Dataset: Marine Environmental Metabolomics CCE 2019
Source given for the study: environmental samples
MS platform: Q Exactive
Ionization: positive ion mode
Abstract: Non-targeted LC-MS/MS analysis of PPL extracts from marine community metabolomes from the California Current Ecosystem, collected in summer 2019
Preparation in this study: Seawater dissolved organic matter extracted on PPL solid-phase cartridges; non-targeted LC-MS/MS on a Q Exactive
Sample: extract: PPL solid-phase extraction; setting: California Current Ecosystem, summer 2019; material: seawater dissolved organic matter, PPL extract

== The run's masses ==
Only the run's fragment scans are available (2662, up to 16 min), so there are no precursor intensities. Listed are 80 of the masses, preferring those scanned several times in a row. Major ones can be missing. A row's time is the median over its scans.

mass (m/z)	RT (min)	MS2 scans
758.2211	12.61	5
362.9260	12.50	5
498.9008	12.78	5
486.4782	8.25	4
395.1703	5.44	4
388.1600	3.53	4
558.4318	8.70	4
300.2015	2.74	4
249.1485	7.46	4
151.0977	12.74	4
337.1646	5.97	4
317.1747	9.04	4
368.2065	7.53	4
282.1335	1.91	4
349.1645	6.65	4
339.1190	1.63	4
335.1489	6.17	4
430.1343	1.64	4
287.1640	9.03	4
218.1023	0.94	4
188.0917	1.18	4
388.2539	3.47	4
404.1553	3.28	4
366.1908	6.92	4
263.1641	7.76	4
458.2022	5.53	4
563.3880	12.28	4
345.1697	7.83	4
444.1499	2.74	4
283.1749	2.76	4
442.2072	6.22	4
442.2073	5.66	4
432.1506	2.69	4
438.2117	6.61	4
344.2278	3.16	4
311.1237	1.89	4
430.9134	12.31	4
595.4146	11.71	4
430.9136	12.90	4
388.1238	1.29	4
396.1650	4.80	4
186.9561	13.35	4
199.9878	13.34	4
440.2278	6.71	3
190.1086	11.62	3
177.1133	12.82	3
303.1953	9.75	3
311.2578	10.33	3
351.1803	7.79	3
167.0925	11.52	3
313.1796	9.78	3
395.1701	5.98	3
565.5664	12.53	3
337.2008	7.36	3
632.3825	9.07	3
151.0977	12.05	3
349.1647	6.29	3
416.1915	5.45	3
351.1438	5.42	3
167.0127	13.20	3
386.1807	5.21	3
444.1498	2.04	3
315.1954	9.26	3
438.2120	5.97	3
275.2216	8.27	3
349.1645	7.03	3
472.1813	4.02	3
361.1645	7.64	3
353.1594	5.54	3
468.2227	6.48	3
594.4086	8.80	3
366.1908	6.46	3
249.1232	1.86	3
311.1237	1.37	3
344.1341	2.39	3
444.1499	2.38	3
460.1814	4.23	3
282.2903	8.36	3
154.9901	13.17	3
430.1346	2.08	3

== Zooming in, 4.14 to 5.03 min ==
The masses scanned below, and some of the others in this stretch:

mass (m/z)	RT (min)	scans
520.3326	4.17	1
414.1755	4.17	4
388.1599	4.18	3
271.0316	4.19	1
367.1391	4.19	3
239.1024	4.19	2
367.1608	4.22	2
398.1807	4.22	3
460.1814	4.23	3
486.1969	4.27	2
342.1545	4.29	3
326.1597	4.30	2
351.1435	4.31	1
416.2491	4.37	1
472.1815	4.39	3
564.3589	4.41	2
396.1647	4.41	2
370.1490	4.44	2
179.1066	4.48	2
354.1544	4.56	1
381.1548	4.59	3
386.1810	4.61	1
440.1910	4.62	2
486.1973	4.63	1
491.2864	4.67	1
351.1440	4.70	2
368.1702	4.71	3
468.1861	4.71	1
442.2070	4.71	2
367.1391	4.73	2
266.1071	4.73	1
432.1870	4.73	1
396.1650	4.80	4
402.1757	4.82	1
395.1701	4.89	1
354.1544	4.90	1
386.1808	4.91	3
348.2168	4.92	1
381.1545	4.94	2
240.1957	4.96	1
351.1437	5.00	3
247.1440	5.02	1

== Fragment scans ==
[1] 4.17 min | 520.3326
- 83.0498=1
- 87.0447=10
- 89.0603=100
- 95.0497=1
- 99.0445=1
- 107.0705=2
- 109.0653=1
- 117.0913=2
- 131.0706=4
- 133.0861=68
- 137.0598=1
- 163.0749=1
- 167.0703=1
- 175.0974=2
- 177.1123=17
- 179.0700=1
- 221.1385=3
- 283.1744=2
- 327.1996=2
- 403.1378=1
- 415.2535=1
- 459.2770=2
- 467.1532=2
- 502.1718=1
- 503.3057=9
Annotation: Level 2: undecaethylene glycol | C22H46O12 | [M+NH4]+ | OCCOCCOCCOCCOCCOCCOCCOCCOCCOCCOCCO.
Peak assignments:
  m/z 87.0447 C4H7O2+
  m/z 89.0603 C4H9O2+ from *CCOCCO
  m/z 131.0706 C6H11O3+
  m/z 175.0974 C8H15O4+
  m/z 177.1123 C8H17O4+ from *CCOCCOCCOCCO
  m/z 221.1385 C10H21O5+ from *CCOCCOCCOCCOCCO

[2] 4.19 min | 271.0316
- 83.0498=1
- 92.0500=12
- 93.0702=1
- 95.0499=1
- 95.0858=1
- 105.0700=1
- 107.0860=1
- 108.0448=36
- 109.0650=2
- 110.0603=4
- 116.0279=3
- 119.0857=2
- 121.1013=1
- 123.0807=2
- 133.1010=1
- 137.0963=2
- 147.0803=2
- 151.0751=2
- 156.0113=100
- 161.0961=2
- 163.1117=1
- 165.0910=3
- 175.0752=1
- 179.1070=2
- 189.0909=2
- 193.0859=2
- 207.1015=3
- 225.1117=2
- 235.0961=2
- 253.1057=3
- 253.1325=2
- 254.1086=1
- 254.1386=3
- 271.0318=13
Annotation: Neutral formula C9H10N4O2S2 ([M+H]+); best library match sulfamethizole, SMILES Cc1nnc(NS(=O)(=O)c2ccc(N)cc2)s1.
Peak assignments:
  m/z 92.0500 C6H6N+ from *c1ccc(N)cc1
  m/z 108.0448 C6H6NO+ (C3H5N3OS2 lost)
  m/z 110.0603 C6H8NO+ (C3H3N3OS2 lost)
  m/z 116.0279 C3H6N3S+ (C6H5NO2S lost)
  m/z 156.0113 C6H6NO2S+ from *S(=O)(=O)c1ccc(N)cc1
  m/z 271.0318 C9H11N4O2S2+ precursor

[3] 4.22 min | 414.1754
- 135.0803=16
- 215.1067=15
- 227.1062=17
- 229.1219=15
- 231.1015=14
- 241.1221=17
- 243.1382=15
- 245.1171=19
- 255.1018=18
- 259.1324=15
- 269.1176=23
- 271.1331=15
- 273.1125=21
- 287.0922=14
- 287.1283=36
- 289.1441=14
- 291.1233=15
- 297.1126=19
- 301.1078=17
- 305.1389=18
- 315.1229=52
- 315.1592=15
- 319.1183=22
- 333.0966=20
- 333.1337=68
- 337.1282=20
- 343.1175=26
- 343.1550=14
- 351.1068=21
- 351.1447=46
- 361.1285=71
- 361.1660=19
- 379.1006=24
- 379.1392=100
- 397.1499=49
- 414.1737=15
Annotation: C19H28NO9+; most likely C19H24O9 as [M+NH4]+. No structure assigned.
Peak assignments:
  m/z 135.0803 C9H11O+
  m/z 215.1067 C14H15O2+ (C5H13NO7 lost)
  m/z 231.1015 C14H15O3+ (C5H13NO6 lost)
  m/z 243.1382 C16H19O2+ (C3H9NO7 lost)
  m/z 245.1171 C15H17O3+ (C4H11NO6 lost)
  m/z 255.1018 C16H15O3+
  m/z 269.1176 C17H17O3+
  m/z 271.1331 C17H19O3+
  m/z 273.1125 C16H17O4+
  m/z 287.0922 C16H15O5+
  m/z 287.1283 C17H19O4+
  m/z 289.1441 C17H21O4+ (C2H7NO5 lost)
  m/z 291.1233 C16H19O5+ (C3H9NO4 lost)
  m/z 297.1126 C18H17O4+
  m/z 301.1078 C17H17O5+
  m/z 305.1389 C17H21O5+ (C2H7NO4 lost)
  m/z 315.1229 C18H19O5+
  m/z 319.1183 C17H19O6+
  m/z 333.1337 C18H21O6+
  m/z 351.1447 C18H23O7+ (CH5NO2 lost)
  m/z 361.1285 C19H21O7+ (2 H2O + NH3 lost)
  m/z 379.1392 C19H23O8+ (H2O + NH3 lost)
  m/z 397.1499 C19H25O9+ (NH3 lost)
  m/z 414.1737 C19H28NO9+ precursor

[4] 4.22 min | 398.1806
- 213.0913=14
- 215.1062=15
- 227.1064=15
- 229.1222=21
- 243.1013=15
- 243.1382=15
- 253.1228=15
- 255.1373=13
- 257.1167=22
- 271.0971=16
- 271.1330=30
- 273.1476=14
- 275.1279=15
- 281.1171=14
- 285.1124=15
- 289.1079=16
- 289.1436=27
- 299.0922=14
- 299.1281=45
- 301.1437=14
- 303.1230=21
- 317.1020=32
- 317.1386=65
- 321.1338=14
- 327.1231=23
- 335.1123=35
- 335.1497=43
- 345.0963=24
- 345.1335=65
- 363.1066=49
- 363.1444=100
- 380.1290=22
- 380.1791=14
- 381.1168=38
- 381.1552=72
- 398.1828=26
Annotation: C19H28NO8+; most likely C19H24O8 as [M+NH4]+. No structure assigned.
Peak assignments:
  m/z 213.0913 C14H13O2+
  m/z 229.1222 C15H17O2+ (C4H11NO6 lost)
  m/z 243.1382 C16H19O2+ (C3H9NO6 lost)
  m/z 253.1228 C17H17O2+
  m/z 271.0971 C16H15O4+
  m/z 271.1330 C17H19O3+
  m/z 275.1279 C16H19O4+ (C3H9NO4 lost)
  m/z 285.1124 C17H17O4+
  m/z 289.1079 C16H17O5+
  m/z 289.1436 C17H21O4+ (C2H7NO4 lost)
  m/z 299.0922 C17H15O5+
  m/z 299.1281 C18H19O4+
  m/z 301.1437 C18H21O4+
  m/z 303.1230 C17H19O5+
  m/z 317.1020 C17H17O6+
  m/z 317.1386 C18H21O5+
  m/z 321.1338 C17H21O6+ (C2H7NO2 lost)
  m/z 327.1231 C19H19O5+
  m/z 335.1497 C18H23O6+ (CH5NO2 lost)
  m/z 345.1335 C19H21O6+ (2 H2O + NH3 lost)
  m/z 363.1444 C19H23O7+ (H2O + NH3 lost)
  m/z 381.1552 C19H25O8+ (NH3 lost)
  m/z 398.1828 C19H28NO8+ precursor

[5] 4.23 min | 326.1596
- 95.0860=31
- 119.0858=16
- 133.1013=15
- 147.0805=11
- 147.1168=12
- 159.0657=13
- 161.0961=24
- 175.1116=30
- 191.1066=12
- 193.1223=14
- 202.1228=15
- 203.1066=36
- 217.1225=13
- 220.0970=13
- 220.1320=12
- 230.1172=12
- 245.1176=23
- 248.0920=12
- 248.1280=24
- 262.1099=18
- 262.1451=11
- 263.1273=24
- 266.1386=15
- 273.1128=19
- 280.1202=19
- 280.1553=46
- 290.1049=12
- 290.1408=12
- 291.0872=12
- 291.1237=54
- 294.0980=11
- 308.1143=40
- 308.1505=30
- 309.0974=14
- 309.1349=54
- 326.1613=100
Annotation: Ion formula C16H24NO6+; adduct and structure open.
Peak assignments:
  m/z 95.0860 C7H11+
  m/z 119.0858 C9H11+
  m/z 147.0805 C10H11O+ (C6H13NO5 lost)
  m/z 147.1168 C11H15+ (C5H9NO6 lost)
  m/z 159.0657 C7H11O4+ (C9H13NO2 lost)
  m/z 161.0961 C11H13O+ (C5H11NO5 lost)
  m/z 175.1116 C12H15O+ (C4H9NO5 lost)
  m/z 191.1066 C12H15O2+ (C4H9NO4 lost)
  m/z 193.1223 C12H17O2+ (C4H7NO4 lost)
  m/z 202.1228 C13H16NO+ (C3H8O5 lost)
  m/z 203.1066 C13H15O2+ (C3H9NO4 lost)
  m/z 217.1225 C14H17O2+ (C2H7NO4 lost)
  m/z 220.0970 C12H14NO3+ (C4H10O3 lost)
  m/z 245.1176 C15H17O3+
  m/z 248.0920 C13H14NO4+
  m/z 248.1280 C14H18NO3+ (C2H6O3 lost)
  m/z 262.1451 C15H20NO3+ (CH2O2 + H2O lost)
  m/z 266.1386 C14H20NO4+ (C2H4O2 lost)
  m/z 273.1128 C16H17O4+ (2 H2O + NH3 lost)
  m/z 280.1553 C15H22NO4+ (CH2O2 lost)
  m/z 291.1237 C16H19O5+ (H2O + NH3 lost)
  m/z 308.1505 C16H22NO5+ (H2O lost)
  m/z 309.1349 C16H21O6+ (NH3 lost)
  m/z 326.1613 C16H24NO6+ precursor

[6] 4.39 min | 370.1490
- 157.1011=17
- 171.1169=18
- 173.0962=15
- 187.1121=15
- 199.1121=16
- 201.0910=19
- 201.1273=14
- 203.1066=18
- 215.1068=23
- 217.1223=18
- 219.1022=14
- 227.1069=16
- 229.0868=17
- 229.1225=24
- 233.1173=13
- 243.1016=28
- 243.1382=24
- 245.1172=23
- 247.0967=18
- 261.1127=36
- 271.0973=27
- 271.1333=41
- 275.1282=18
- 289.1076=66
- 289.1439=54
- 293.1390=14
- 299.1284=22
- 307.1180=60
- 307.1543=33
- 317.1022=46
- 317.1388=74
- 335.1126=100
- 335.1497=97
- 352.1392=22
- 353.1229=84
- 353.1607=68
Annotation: Ion formula C17H24NO8+; adduct and structure open.
Peak assignments:
  m/z 157.1011 C12H13+
  m/z 171.1169 C13H15+ (C4H9NO8 lost)
  m/z 173.0962 C12H13O+ (C5H11NO7 lost)
  m/z 187.1121 C13H15O+ (C4H9NO7 lost)
  m/z 199.1121 C14H15O+ (C3H9NO7 lost)
  m/z 201.0910 C13H13O2+ (C4H11NO6 lost)
  m/z 201.1273 C14H17O+ (C3H7NO7 lost)
  m/z 203.1066 C13H15O2+ (C4H9NO6 lost)
  m/z 215.1068 C14H15O2+ (C3H9NO6 lost)
  m/z 217.1223 C14H17O2+ (C3H7NO6 lost)
  m/z 219.1022 C13H15O3+ (C4H9NO5 lost)
  m/z 227.1069 C15H15O2+
  m/z 229.0868 C14H13O3+
  m/z 229.1225 C15H17O2+ (C2H7NO6 lost)
  m/z 233.1173 C14H17O3+ (C3H7NO5 lost)
  m/z 243.1016 C15H15O3+
  m/z 243.1382 C16H19O2+ (CH5NO6 lost)
  m/z 245.1172 C15H17O3+ (C2H7NO5 lost)
  m/z 247.0967 C14H15O4+ (C3H9NO4 lost)
  m/z 261.1127 C15H17O4+ (C2H7NO4 lost)
  m/z 271.0973 C16H15O4+
  m/z 275.1282 C16H19O4+ (CH5NO4 lost)
  m/z 289.1076 C16H17O5+
  m/z 293.1390 C16H21O5+ (CH3NO3 lost)
  m/z 307.1180 C16H19O6+ (CH5NO2 lost)
  m/z 317.1022 C17H17O6+ (2 H2O + NH3 lost)
  m/z 335.1126 C17H19O7+ (H2O + NH3 lost)
  m/z 352.1392 C17H22NO7+ (H2O lost)

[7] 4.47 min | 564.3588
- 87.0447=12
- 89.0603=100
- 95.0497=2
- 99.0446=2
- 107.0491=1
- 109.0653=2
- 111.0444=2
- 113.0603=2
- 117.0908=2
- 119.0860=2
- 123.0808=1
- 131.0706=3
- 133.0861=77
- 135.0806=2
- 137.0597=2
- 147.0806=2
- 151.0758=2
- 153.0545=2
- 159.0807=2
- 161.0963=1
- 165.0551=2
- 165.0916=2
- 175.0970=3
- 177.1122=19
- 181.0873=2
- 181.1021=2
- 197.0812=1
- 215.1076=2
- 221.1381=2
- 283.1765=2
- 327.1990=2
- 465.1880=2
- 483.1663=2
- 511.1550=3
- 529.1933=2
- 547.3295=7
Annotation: Level 3: C24H50O13 | [M+NH4]+ | dodecaethylene glycol or isomer | O(CCOCCOCCOCCO)CCOCCOCCOCCOCCOCCOCCOCCO.
Peak assignments:
  m/z 87.0447 C4H7O2+
  m/z 89.0603 C4H9O2+
  m/z 117.0908 C6H13O2+
  m/z 131.0706 C6H11O3+
  m/z 175.0970 C8H15O4+
  m/z 177.1122 C8H17O4+
  m/z 221.1381 C10H21O5+

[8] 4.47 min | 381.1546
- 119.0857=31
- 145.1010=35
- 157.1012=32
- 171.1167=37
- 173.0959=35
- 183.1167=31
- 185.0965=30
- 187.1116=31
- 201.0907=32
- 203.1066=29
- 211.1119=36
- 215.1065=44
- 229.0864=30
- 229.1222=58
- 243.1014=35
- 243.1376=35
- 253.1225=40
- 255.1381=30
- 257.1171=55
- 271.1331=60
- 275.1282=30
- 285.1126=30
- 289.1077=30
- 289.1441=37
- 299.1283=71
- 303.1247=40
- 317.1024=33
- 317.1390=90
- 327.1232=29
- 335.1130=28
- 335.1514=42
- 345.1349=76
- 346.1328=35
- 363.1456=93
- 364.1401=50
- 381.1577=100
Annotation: C19H25O8+; most likely C19H24O8 as [M+H]+. No structure assigned.
Peak assignments:
  m/z 119.0857 C9H11+
  m/z 157.1012 C12H13+
  m/z 171.1167 C13H15+
  m/z 173.0959 C12H13O+
  m/z 183.1167 C14H15+ (C5H10O8 lost)
  m/z 185.0965 C13H13O+ (C6H12O7 lost)
  m/z 187.1116 C13H15O+ (C6H10O7 lost)
  m/z 201.0907 C13H13O2+ (C6H12O6 lost)
  m/z 203.1066 C13H15O2+ (C6H10O6 lost)
  m/z 211.1119 C15H15O+ (C4H10O7 lost)
  m/z 215.1065 C14H15O2+ (C5H10O6 lost)
  m/z 229.0864 C14H13O3+ (C5H12O5 lost)
  m/z 229.1222 C15H17O2+ (C4H8O6 lost)
  m/z 243.1014 C15H15O3+ (C4H10O5 lost)
  m/z 253.1225 C17H17O2+
  m/z 255.1381 C17H19O2+ (C2H6O6 lost)
  m/z 257.1171 C16H17O3+ (C3H8O5 lost)
  m/z 271.1331 C17H19O3+ (C2H6O5 lost)
  m/z 275.1282 C16H19O4+ (C3H6O4 lost)
  m/z 285.1126 C17H17O4+
  m/z 289.1077 C16H17O5+ (C3H8O3 lost)
  m/z 289.1441 C17H21O4+ (C2H4O4 lost)
  m/z 299.1283 C18H19O4+
  m/z 303.1247 C17H19O5+ (C2H6O3 lost)
  m/z 317.1024 C17H17O6+
  m/z 317.1390 C18H21O5+ (CH2O2 + H2O lost)
  m/z 327.1232 C19H19O5+ (3 H2O lost)
  m/z 335.1130 C17H19O7+ (C2H6O lost)
  m/z 345.1349 C19H21O6+ (2 H2O lost)
  m/z 363.1456 C19H23O7+ (H2O lost)
  m/z 381.1577 C19H25O8+ precursor

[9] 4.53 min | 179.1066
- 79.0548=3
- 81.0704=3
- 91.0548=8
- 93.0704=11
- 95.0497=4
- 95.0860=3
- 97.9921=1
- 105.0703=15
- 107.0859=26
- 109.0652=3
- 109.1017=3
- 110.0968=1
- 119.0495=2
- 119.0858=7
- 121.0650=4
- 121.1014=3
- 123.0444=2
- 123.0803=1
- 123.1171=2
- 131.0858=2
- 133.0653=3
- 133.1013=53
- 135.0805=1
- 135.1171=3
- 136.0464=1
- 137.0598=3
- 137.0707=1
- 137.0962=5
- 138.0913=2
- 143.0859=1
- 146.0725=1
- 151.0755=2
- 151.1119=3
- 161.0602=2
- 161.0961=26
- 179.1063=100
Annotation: Ion formula C11H15O2+; adduct and structure open.
Peak assignments:
  m/z 79.0548 C6H7+ (C5H8O2 lost)
  m/z 81.0704 C6H9+ (C5H6O2 lost)
  m/z 91.0548 C7H7+ (C4H8O2 lost)
  m/z 93.0704 C7H9+ (C4H6O2 lost)
  m/z 95.0497 C6H7O+ (C5H8O lost)
  m/z 95.0860 C7H11+ (C4H4O2 lost)
  m/z 105.0703 C8H9+ (C3H6O2 lost)
  m/z 107.0859 C8H11+ (C3H4O2 lost)
  m/z 109.0652 C7H9O+ (C4H6O lost)
  m/z 109.1017 C8H13+ (C3H2O2 lost)
  m/z 119.0858 C9H11+ (C2H4O2 lost)
  m/z 121.0650 C8H9O+ (C3H6O lost)
  m/z 123.0444 C7H7O2+ (C4H8 lost)
  m/z 123.1171 C9H15+ (C2O2 lost)
  m/z 133.0653 C9H9O+ (C2H6O lost)
  m/z 135.1171 C10H15+ (CO2 lost)
  m/z 137.0598 C8H9O2+ (C3H6 lost)
  m/z 137.0962 C9H13O+ (C2H2O lost)
  m/z 151.0755 C9H11O2+ (C2H4 lost)
  m/z 151.1119 C10H15O+ (CO lost)
  m/z 161.0961 C11H13O+ (H2O lost)
  m/z 179.1063 C11H15O2+ precursor

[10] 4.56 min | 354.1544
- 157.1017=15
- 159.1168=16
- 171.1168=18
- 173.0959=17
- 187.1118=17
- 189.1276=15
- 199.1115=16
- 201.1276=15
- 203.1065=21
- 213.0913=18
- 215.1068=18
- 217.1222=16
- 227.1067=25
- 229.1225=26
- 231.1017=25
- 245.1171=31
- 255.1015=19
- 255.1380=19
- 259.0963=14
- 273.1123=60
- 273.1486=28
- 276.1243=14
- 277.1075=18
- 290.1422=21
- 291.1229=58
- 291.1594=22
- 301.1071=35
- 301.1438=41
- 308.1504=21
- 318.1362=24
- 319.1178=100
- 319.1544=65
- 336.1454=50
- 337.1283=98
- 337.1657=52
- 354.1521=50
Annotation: Ion formula C17H24NO7+; adduct and structure open.
Peak assignments:
  m/z 157.1017 C12H13+ (C5H11NO7 lost)
  m/z 159.1168 C12H15+ (C5H9NO7 lost)
  m/z 171.1168 C13H15+ (C4H9NO7 lost)
  m/z 173.0959 C12H13O+ (C5H11NO6 lost)
  m/z 187.1118 C13H15O+ (C4H9NO6 lost)
  m/z 189.1276 C13H17O+ (C4H7NO6 lost)
  m/z 199.1115 C14H15O+ (C3H9NO6 lost)
  m/z 201.1276 C14H17O+ (C3H7NO6 lost)
  m/z 203.1065 C13H15O2+ (C4H9NO5 lost)
  m/z 213.0913 C14H13O2+
  m/z 215.1068 C14H15O2+ (C3H9NO5 lost)
  m/z 217.1222 C14H17O2+ (C3H7NO5 lost)
  m/z 227.1067 C15H15O2+
  m/z 229.1225 C15H17O2+ (C2H7NO5 lost)
  m/z 231.1017 C14H15O3+ (C3H9NO4 lost)
  m/z 245.1171 C15H17O3+ (C2H7NO4 lost)
  m/z 255.1015 C16H15O3+
  m/z 273.1123 C16H17O4+
  m/z 276.1243 C15H18NO4+ (C2H6O3 lost)
  m/z 277.1075 C15H17O5+ (C2H7NO2 lost)
  m/z 291.1229 C16H19O5+ (CH5NO2 lost)
  m/z 301.1071 C17H17O5+ (2 H2O + NH3 lost)
  m/z 308.1504 C16H22NO5+ (CH2O2 lost)
  m/z 319.1178 C17H19O6+ (H2O + NH3 lost)
  m/z 336.1454 C17H22NO6+ (H2O lost)
  m/z 337.1283 C17H21O7+ (NH3 lost)
  m/z 354.1521 C17H24NO7+ precursor

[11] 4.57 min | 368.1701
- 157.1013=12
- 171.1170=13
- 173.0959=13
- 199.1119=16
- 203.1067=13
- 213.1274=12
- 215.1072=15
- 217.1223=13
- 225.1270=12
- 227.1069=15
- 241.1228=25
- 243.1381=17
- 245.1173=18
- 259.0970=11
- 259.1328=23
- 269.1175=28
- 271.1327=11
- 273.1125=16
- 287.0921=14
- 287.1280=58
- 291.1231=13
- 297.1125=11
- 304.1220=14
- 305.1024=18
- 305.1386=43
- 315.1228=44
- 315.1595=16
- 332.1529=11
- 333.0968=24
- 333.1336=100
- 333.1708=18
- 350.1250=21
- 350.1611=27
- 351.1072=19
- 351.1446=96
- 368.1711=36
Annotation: Ion formula C18H26NO7+; adduct and structure open.
Peak assignments:
  m/z 157.1013 C12H13+
  m/z 171.1170 C13H15+ (C5H11NO7 lost)
  m/z 173.0959 C12H13O+ (C6H13NO6 lost)
  m/z 199.1119 C14H15O+ (C4H11NO6 lost)
  m/z 203.1067 C13H15O2+ (C5H11NO5 lost)
  m/z 213.1274 C15H17O+ (C3H9NO6 lost)
  m/z 215.1072 C14H15O2+ (C4H11NO5 lost)
  m/z 217.1223 C14H17O2+ (C4H9NO5 lost)
  m/z 227.1069 C15H15O2+
  m/z 241.1228 C16H17O2+
  m/z 243.1381 C16H19O2+ (C2H7NO5 lost)
  m/z 245.1173 C15H17O3+ (C3H9NO4 lost)
  m/z 259.0970 C15H15O4+
  m/z 259.1328 C16H19O3+ (C2H7NO4 lost)
  m/z 269.1175 C17H17O3+
  m/z 273.1125 C16H17O4+
  m/z 287.0921 C16H15O5+
  m/z 287.1280 C17H19O4+
  m/z 291.1231 C16H19O5+ (C2H7NO2 lost)
  m/z 297.1125 C18H17O4+
  m/z 305.1024 C16H17O6+
  m/z 305.1386 C17H21O5+ (CH5NO2 lost)
  m/z 315.1228 C18H19O5+ (2 H2O + NH3 lost)
  m/z 333.1336 C18H21O6+ (H2O + NH3 lost)
  m/z 350.1611 C18H24NO6+ (H2O lost)
  m/z 351.1446 C18H23O7+ (NH3 lost)
  m/z 368.1711 C18H26NO7+ precursor

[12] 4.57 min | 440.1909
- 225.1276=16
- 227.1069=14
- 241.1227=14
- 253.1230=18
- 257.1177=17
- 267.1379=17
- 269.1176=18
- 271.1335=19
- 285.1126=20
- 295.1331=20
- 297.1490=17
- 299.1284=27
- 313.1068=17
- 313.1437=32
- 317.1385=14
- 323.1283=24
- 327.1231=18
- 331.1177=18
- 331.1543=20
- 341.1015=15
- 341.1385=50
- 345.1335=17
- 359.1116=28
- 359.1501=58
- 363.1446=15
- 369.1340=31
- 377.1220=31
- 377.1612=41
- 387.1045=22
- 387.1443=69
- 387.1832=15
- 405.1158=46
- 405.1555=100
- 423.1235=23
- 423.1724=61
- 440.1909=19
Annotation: C21H30NO9+; most likely C21H26O9 as [M+NH4]+. No structure assigned.
Peak assignments:
  m/z 225.1276 C16H17O+
  m/z 227.1069 C15H15O2+
  m/z 241.1227 C16H17O2+ (C5H13NO7 lost)
  m/z 257.1177 C16H17O3+ (C5H13NO6 lost)
  m/z 267.1379 C18H19O2+
  m/z 271.1335 C17H19O3+ (C4H11NO6 lost)
  m/z 295.1331 C19H19O3+
  m/z 297.1490 C19H21O3+
  m/z 299.1284 C18H19O4+
  m/z 313.1437 C19H21O4+
  m/z 317.1385 C18H21O5+ (C3H9NO4 lost)
  m/z 323.1283 C20H19O4+
  m/z 327.1231 C19H19O5+
  m/z 331.1177 C18H19O6+
  m/z 331.1543 C19H23O5+ (C2H7NO4 lost)
  m/z 341.1385 C20H21O5+
  m/z 345.1335 C19H21O6+
  m/z 359.1501 C20H23O6+
  m/z 363.1446 C19H23O7+ (C2H7NO2 lost)
  m/z 369.1340 C21H21O6+
  m/z 377.1612 C20H25O7+ (CH5NO2 lost)
  m/z 387.1443 C21H23O7+ (2 H2O + NH3 lost)
  m/z 405.1555 C21H25O8+ (H2O + NH3 lost)
  m/z 440.1909 C21H30NO9+ precursor

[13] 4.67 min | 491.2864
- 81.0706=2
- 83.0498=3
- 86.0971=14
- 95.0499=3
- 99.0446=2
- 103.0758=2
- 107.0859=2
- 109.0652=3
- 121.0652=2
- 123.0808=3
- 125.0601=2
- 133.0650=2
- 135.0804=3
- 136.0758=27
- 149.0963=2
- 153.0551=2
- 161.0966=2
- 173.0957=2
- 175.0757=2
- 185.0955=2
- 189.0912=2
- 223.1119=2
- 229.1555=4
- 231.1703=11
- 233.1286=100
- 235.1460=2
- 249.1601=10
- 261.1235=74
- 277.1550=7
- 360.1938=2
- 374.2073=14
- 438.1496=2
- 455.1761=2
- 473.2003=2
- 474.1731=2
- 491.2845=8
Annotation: C25H39N4O6+; most likely C25H38N4O6 as [M+H]+. No structure assigned.
Peak assignments:
  m/z 86.0971 C5H12N+
  m/z 136.0758 C8H10NO+
  m/z 231.1703 C11H23N2O3+
  m/z 233.1286 C13H17N2O2+
  m/z 249.1601 C14H21N2O2+
  m/z 261.1235 C14H17N2O3+
  m/z 277.1550 C15H21N2O3+
  m/z 491.2845 C25H39N4O6+ precursor
Candidates for C25H38N4O6 [M+H]+, with the chance of each:
  CC(C)CC(NC(=O)C(Cc1ccc(O)cc1)NC(=O)C1CCCN1)C(=O)NC(C(=O)O)C(C)C (in silico) (0.08)
  CCC(C)C(NC(=O)C(Cc1ccc(O)cc1)NC(=O)C1CCCN1)C(=O)NC(C(=O)O)C(C)C (in silico) (0.04)
  none of these (0.88)

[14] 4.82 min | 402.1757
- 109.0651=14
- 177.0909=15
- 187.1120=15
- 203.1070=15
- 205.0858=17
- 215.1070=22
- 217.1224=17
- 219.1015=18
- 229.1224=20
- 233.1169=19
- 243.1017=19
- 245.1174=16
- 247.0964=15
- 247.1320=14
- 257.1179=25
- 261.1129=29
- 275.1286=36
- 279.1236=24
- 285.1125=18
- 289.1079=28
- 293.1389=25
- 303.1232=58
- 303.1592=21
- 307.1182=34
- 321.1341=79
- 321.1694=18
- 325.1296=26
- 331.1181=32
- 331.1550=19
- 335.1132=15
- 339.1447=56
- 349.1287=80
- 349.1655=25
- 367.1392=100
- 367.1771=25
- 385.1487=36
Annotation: C18H28NO9+; most likely C18H24O9 as [M+NH4]+. No structure assigned.
Peak assignments:
  m/z 109.0651 C7H9O+
  m/z 177.0909 C11H13O2+
  m/z 187.1120 C13H15O+
  m/z 203.1070 C13H15O2+ (C5H13NO7 lost)
  m/z 205.0858 C12H13O3+ (C6H15NO6 lost)
  m/z 215.1070 C14H15O2+
  m/z 217.1224 C14H17O2+ (C4H11NO7 lost)
  m/z 219.1015 C13H15O3+ (C5H13NO6 lost)
  m/z 229.1224 C15H17O2+
  m/z 243.1017 C15H15O3+
  m/z 245.1174 C15H17O3+
  m/z 257.1179 C16H17O3+
  m/z 261.1129 C15H17O4+
  m/z 275.1286 C16H19O4+
  m/z 279.1236 C15H19O5+ (C3H9NO4 lost)
  m/z 285.1125 C17H17O4+
  m/z 289.1079 C16H17O5+
  m/z 293.1389 C16H21O5+ (C2H7NO4 lost)
  m/z 303.1232 C17H19O5+
  m/z 307.1182 C16H19O6+
  m/z 321.1341 C17H21O6+
  m/z 325.1296 C16H21O7+ (C2H7NO2 lost)
  m/z 331.1181 C18H19O6+
  m/z 335.1132 C17H19O7+
  m/z 339.1447 C17H23O7+ (CH5NO2 lost)
  m/z 349.1287 C18H21O7+ (2 H2O + NH3 lost)
  m/z 367.1392 C18H23O8+ (H2O + NH3 lost)

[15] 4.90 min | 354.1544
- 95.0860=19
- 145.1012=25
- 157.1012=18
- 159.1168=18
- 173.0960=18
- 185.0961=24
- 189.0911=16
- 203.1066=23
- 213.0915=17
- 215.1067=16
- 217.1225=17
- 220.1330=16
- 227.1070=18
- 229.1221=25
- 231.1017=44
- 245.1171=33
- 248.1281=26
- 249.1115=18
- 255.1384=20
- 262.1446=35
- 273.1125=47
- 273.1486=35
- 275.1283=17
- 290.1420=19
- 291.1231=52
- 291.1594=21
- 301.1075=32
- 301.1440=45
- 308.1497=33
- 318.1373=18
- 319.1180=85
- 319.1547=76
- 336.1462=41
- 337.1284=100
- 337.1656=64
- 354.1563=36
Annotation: Ion formula C17H24NO7+; adduct and structure open.
Peak assignments:
  m/z 95.0860 C7H11+
  m/z 157.1012 C12H13+ (C5H11NO7 lost)
  m/z 159.1168 C12H15+ (C5H9NO7 lost)
  m/z 173.0960 C12H13O+ (C5H11NO6 lost)
  m/z 185.0961 C13H13O+ (C4H11NO6 lost)
  m/z 189.0911 C12H13O2+ (C5H11NO5 lost)
  m/z 203.1066 C13H15O2+ (C4H9NO5 lost)
  m/z 213.0915 C14H13O2+
  m/z 215.1067 C14H15O2+ (C3H9NO5 lost)
  m/z 217.1225 C14H17O2+ (C3H7NO5 lost)
  m/z 220.1330 C13H18NO2+ (C4H6O5 lost)
  m/z 227.1070 C15H15O2+
  m/z 229.1221 C15H17O2+ (C2H7NO5 lost)
  m/z 231.1017 C14H15O3+ (C3H9NO4 lost)
  m/z 245.1171 C15H17O3+ (C2H7NO4 lost)
  m/z 248.1281 C14H18NO3+ (C3H6O4 lost)
  m/z 262.1446 C15H20NO3+ (C2H4O4 lost)
  m/z 273.1125 C16H17O4+
  m/z 275.1283 C16H19O4+ (CH5NO3 lost)
  m/z 291.1231 C16H19O5+ (CH5NO2 lost)
  m/z 301.1075 C17H17O5+ (2 H2O + NH3 lost)
  m/z 308.1497 C16H22NO5+ (CH2O2 lost)
  m/z 319.1180 C17H19O6+ (H2O + NH3 lost)
  m/z 336.1462 C17H22NO6+ (H2O lost)
  m/z 337.1284 C17H21O7+ (NH3 lost)
  m/z 354.1563 C17H24NO7+ precursor

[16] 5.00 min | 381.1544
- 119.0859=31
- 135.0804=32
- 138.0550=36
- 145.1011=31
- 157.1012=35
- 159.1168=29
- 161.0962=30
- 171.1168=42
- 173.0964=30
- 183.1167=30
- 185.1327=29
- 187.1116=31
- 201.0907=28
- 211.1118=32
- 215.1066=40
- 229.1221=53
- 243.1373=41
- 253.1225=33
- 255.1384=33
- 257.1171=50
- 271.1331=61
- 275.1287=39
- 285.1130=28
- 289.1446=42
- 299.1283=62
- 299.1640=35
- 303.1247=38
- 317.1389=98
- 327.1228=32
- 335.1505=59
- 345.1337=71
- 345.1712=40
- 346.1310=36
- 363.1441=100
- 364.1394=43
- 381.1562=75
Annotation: C19H25O8+; most likely C19H24O8 as [M+H]+. No structure assigned.
Peak assignments:
  m/z 119.0859 C9H11+
  m/z 135.0804 C9H11O+
  m/z 157.1012 C12H13+
  m/z 159.1168 C12H15+
  m/z 161.0962 C11H13O+
  m/z 171.1168 C13H15+
  m/z 173.0964 C12H13O+
  m/z 183.1167 C14H15+ (C5H10O8 lost)
  m/z 185.1327 C14H17+ (C5H8O8 lost)
  m/z 187.1116 C13H15O+ (C6H10O7 lost)
  m/z 201.0907 C13H13O2+ (C6H12O6 lost)
  m/z 211.1118 C15H15O+ (C4H10O7 lost)
  m/z 215.1066 C14H15O2+ (C5H10O6 lost)
  m/z 229.1221 C15H17O2+ (C4H8O6 lost)
  m/z 253.1225 C17H17O2+
  m/z 255.1384 C17H19O2+ (C2H6O6 lost)
  m/z 257.1171 C16H17O3+ (C3H8O5 lost)
  m/z 271.1331 C17H19O3+ (C2H6O5 lost)
  m/z 275.1287 C16H19O4+ (C3H6O4 lost)
  m/z 285.1130 C17H17O4+
  m/z 289.1446 C17H21O4+ (C2H4O4 lost)
  m/z 299.1283 C18H19O4+
  m/z 317.1389 C18H21O5+ (CH2O2 + H2O lost)
  m/z 327.1228 C19H19O5+ (3 H2O lost)
  m/z 335.1505 C18H23O6+ (CH2O2 lost)
  m/z 345.1337 C19H21O6+ (2 H2O lost)
  m/z 363.1441 C19H23O7+ (H2O lost)
  m/z 381.1562 C19H25O8+ precursor

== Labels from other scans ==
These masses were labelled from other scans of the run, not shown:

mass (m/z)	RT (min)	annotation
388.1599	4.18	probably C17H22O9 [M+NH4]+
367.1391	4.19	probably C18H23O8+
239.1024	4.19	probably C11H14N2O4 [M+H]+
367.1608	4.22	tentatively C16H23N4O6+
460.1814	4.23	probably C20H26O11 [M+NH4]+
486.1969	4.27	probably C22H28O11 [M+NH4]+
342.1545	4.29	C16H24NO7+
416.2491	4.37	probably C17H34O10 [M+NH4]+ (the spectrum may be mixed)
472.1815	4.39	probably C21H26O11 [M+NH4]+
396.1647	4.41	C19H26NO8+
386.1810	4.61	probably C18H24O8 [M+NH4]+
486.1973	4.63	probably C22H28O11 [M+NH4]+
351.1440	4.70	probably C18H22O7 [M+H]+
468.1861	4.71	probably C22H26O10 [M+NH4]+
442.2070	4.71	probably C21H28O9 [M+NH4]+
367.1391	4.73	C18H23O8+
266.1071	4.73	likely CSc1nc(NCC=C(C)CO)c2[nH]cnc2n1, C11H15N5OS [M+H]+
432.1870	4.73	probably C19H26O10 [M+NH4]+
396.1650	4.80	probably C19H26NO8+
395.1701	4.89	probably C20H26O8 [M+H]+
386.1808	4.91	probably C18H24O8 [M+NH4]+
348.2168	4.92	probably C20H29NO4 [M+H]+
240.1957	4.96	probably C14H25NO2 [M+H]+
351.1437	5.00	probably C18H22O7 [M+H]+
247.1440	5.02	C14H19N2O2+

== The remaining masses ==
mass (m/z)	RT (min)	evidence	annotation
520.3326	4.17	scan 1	putatively undecaethylene glycol, C22H46O12 [M+NH4]+, usually a lab contaminant
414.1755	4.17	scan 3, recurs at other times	probably C19H24O9 [M+NH4]+ (perhaps background, or a peak's tail)
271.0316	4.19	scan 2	putatively sulfamethizole, C9H10N4O2S2 [M+H]+, often an added standard
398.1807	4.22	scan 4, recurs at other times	probably C19H24O8 [M+NH4]+ (perhaps background, or a peak's tail)
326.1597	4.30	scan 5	C16H24NO6+
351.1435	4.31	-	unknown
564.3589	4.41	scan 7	tentatively dodecaethylene glycol or an isomer, C24H50O13 [M+NH4]+, usually a lab contaminant
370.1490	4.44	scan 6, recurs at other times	C17H24NO8+ (perhaps background, or a peak's tail)
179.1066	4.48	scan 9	C11H15O2+
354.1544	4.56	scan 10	C17H24NO7+
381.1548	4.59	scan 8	probably C19H24O8 [M+H]+
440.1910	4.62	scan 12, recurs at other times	probably C21H26O9 [M+NH4]+ (perhaps background, or a peak's tail)
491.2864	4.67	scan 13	probably C25H38N4O6 [M+H]+
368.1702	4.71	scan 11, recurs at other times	C18H26NO7+ (perhaps background, or a peak's tail)
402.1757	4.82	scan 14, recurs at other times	probably C18H24O9 [M+NH4]+ (perhaps background, or a peak's tail)
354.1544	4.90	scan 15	C17H24NO7+
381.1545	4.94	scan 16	probably C19H24O8 [M+H]+